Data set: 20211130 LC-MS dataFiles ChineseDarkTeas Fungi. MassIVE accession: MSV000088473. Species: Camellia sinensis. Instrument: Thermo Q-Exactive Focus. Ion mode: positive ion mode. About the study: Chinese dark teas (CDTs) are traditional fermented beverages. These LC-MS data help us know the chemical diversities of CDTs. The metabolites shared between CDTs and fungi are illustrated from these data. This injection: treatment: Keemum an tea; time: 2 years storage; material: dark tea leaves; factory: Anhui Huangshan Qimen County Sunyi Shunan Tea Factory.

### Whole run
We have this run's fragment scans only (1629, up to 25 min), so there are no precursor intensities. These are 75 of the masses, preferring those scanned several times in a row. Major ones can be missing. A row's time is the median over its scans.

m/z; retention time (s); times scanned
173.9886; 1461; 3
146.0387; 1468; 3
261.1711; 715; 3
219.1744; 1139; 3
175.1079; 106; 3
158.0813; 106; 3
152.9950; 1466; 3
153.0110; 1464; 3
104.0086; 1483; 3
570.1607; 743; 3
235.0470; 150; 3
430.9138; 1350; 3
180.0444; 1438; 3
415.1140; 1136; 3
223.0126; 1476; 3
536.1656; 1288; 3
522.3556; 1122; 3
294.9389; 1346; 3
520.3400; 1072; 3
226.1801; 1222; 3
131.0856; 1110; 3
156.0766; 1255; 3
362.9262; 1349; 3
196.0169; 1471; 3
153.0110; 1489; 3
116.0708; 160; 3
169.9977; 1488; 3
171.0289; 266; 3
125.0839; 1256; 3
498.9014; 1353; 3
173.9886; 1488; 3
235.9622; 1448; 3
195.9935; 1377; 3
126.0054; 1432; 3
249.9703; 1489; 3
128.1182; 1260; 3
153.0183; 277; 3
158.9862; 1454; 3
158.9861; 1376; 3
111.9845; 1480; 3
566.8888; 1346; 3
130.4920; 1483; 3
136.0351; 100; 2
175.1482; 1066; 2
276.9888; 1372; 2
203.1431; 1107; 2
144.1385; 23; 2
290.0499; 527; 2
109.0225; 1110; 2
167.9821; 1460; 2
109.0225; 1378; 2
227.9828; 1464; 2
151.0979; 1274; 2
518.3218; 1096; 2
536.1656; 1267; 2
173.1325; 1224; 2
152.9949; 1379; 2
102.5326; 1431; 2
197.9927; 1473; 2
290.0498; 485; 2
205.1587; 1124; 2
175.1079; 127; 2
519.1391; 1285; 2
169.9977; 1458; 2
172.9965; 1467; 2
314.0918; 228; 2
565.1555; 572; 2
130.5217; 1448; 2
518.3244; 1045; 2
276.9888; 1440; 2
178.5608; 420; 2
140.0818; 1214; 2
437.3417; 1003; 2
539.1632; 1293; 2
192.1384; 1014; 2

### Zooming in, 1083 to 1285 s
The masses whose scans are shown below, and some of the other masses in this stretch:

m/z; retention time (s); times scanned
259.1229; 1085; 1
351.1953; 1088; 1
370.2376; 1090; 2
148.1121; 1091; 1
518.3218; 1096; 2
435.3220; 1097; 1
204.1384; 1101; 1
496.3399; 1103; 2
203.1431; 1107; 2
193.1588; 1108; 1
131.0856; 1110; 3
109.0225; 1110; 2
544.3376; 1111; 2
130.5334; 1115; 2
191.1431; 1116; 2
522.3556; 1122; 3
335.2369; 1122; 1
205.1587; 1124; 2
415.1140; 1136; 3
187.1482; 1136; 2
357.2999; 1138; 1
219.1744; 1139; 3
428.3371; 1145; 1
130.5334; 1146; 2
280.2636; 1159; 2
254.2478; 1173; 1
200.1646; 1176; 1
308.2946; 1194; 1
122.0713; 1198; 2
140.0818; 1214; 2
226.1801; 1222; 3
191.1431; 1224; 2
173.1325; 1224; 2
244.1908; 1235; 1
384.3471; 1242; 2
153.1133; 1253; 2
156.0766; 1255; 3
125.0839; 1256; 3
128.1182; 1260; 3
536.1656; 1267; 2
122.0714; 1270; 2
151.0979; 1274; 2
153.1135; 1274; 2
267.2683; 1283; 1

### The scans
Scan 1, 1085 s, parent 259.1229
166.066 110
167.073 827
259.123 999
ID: Ion C18H15N2+, likely [M+H]+ of C18H14N2; structure open. Class: Indoles and derivatives.
Candidates for C18H14N2 [M+H]+, with the chance of each:
- N-phenylcarbazol-9-amine, c1ccc(Nn2c3ccccc3c3ccccc32)cc1 (0.39)
- not listed (0.61)

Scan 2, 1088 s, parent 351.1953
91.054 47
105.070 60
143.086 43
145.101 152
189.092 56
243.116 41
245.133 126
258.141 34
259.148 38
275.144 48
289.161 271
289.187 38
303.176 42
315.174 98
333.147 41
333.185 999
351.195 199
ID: The ion is C23H27O3+.

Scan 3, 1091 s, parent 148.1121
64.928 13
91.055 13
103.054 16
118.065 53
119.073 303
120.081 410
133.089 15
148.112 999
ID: The ion is C10H14N+.

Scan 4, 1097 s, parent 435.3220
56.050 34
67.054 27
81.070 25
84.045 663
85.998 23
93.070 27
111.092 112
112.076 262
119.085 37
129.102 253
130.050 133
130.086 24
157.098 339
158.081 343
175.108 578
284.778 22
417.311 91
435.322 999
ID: Ion C25H43N2O4+, likely [M+H]+ of C25H42N2O4; structure open. Class: Carboxylic acids and derivatives.

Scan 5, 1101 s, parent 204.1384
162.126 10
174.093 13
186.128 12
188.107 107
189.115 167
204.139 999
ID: Ion C13H18NO+, likely [M+H]+ of C13H17NO; structure open.

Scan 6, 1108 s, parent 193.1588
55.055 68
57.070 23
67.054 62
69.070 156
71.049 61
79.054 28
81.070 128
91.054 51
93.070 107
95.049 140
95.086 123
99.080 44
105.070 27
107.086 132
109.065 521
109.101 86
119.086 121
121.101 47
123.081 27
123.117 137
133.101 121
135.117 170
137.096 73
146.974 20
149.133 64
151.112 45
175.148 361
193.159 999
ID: The ion is C13H21O+.
Candidates for C13H20O [M+H]+, with the chance of each:
- Ionone, CC(=O)C=CC1C(C)=CCCC1(C)C (0.39)
- pseudoionone, CC(=O)C=CC=C(C)CCC=C(C)C (0.10)
- 7-methyl-4-propan-2-yl-1,3,3a,4,5,7a-hexahydroinden-2-one, CC1=CCC(C(C)C)C2CC(=O)CC12 (0.04)
- not listed (0.47)

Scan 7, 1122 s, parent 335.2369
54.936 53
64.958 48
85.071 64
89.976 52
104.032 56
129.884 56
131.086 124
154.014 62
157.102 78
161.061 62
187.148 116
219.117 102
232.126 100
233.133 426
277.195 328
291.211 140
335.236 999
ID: Tentative composition C24H31O+.

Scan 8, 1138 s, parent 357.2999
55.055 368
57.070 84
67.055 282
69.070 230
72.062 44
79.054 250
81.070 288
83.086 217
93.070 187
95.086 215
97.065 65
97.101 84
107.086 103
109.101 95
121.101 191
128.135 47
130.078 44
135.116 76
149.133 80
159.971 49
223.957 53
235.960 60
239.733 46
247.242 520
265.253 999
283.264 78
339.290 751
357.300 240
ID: MG 18:1, C21H40O4, [M+H]+ (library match). (monoacylglycerol)

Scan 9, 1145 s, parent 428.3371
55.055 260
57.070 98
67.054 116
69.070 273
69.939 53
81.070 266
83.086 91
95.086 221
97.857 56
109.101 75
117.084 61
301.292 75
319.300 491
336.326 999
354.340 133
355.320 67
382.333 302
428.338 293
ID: The ion is C24H46NO5+.

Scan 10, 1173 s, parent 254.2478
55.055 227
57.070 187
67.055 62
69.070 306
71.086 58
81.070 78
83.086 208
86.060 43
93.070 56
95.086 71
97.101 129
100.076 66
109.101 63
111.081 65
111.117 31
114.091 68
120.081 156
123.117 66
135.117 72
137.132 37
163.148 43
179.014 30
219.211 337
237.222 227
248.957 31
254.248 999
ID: The ion is C16H32NO+.

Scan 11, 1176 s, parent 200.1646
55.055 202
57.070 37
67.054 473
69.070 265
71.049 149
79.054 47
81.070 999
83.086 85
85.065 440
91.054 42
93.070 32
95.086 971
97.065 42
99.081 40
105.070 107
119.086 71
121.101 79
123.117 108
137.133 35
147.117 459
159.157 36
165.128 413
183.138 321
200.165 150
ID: The ion is C11H22NO2+.

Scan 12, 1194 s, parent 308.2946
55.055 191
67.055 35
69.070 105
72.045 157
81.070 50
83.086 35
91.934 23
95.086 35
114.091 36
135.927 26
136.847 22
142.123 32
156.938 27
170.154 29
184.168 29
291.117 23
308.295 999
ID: The ion is C20H38NO+.

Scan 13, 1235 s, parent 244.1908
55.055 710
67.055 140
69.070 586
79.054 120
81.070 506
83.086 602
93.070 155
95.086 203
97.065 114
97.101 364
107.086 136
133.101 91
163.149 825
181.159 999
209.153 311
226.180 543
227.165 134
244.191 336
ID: The ion is C13H26NO3+.
Candidates for C13H25NO3 [M+H]+, with the chance of each:
- 13-amino-13-oxotridecanoic acid, NC(=O)CCCCCCCCCCCC(=O)O (in silico) (0.11)
- not listed (0.89)

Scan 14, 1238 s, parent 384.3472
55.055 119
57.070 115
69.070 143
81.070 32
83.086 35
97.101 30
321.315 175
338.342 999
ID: Ion C23H46NO3+, likely [M+H]+ of C23H45NO3; structure open. Class: Fatty Acyls.

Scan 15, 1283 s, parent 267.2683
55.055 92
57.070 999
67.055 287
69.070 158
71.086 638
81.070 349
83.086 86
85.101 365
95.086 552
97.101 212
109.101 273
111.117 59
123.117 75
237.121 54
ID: The ion is C18H35O+. Class: Fatty Acyls.

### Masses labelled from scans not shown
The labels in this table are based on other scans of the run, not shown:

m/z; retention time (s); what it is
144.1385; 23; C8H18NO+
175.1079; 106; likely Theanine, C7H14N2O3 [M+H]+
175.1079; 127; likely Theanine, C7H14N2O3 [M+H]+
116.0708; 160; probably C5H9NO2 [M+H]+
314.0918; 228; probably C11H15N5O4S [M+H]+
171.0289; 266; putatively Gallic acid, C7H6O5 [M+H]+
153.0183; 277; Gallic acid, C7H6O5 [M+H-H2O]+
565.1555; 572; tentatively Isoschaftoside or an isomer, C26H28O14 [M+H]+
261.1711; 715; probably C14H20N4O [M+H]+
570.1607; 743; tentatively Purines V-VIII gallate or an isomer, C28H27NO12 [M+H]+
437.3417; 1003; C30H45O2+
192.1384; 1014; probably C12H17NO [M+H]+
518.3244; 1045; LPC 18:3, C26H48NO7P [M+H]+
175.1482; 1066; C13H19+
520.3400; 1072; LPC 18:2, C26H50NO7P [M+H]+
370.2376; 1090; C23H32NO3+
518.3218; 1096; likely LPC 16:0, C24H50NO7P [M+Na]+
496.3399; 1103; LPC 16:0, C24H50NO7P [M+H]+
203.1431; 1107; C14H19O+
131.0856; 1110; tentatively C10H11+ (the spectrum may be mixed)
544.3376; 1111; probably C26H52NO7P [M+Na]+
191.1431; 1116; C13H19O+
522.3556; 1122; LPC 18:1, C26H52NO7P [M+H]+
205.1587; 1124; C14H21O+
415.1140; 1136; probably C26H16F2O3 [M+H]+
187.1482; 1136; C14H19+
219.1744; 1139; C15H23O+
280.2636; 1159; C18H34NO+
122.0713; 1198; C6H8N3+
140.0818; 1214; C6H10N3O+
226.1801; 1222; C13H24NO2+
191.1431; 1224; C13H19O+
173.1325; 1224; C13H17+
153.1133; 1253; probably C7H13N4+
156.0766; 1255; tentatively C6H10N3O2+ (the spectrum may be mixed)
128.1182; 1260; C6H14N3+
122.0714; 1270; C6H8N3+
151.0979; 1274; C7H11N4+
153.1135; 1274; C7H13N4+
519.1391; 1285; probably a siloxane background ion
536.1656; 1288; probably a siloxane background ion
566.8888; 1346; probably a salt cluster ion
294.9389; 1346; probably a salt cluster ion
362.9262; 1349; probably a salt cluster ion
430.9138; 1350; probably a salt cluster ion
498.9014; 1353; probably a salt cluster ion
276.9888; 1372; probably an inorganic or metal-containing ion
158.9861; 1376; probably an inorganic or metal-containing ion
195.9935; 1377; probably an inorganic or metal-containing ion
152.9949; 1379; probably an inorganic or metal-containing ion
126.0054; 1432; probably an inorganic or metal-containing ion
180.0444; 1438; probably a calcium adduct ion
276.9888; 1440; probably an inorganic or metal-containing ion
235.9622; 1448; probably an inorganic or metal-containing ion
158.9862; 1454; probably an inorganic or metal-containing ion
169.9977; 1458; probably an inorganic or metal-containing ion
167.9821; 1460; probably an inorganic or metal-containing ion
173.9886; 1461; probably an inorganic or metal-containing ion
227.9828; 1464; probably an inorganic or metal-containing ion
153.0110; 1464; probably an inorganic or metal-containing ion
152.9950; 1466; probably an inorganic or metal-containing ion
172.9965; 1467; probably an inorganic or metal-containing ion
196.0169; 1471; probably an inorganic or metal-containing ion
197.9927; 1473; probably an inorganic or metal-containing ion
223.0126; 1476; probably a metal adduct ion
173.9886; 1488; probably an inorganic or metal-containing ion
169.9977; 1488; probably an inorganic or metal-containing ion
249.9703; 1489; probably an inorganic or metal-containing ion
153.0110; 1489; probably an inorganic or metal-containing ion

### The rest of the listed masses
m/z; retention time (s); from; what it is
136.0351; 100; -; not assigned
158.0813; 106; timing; probably [M+H-NH3]+ of the molecule that gives 175.1079 (likely Theanine)
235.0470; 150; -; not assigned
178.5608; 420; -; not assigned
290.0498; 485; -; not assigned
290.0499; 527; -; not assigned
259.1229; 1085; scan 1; probably C18H14N2 [M+H]+
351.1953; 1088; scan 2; C23H27O3+
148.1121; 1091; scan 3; C10H14N+
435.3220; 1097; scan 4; probably C25H42N2O4 [M+H]+
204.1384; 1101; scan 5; probably C13H17NO [M+H]+
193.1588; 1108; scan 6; C13H21O+
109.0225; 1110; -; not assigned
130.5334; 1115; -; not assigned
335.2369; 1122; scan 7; tentatively C24H31O+
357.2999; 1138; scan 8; putatively MG 18:1, C21H40O4 [M+H]+
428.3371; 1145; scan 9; C24H46NO5+
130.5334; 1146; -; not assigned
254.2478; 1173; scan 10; C16H32NO+
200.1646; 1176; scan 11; C11H22NO2+
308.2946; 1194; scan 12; C20H38NO+
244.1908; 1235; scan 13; C13H26NO3+
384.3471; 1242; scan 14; probably C23H45NO3 [M+H]+
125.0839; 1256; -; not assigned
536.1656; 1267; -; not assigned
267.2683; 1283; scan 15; C18H35O+
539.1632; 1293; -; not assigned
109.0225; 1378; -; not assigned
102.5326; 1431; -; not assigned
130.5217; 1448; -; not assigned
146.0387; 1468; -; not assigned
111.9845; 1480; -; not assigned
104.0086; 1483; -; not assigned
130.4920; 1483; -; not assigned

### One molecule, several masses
- At 106 s, 2 masses probably come from one molecule, likely Theanine (C7H14N2O3): 175.1079 [M+H]+ and 158.0813 [M+H-NH3]+.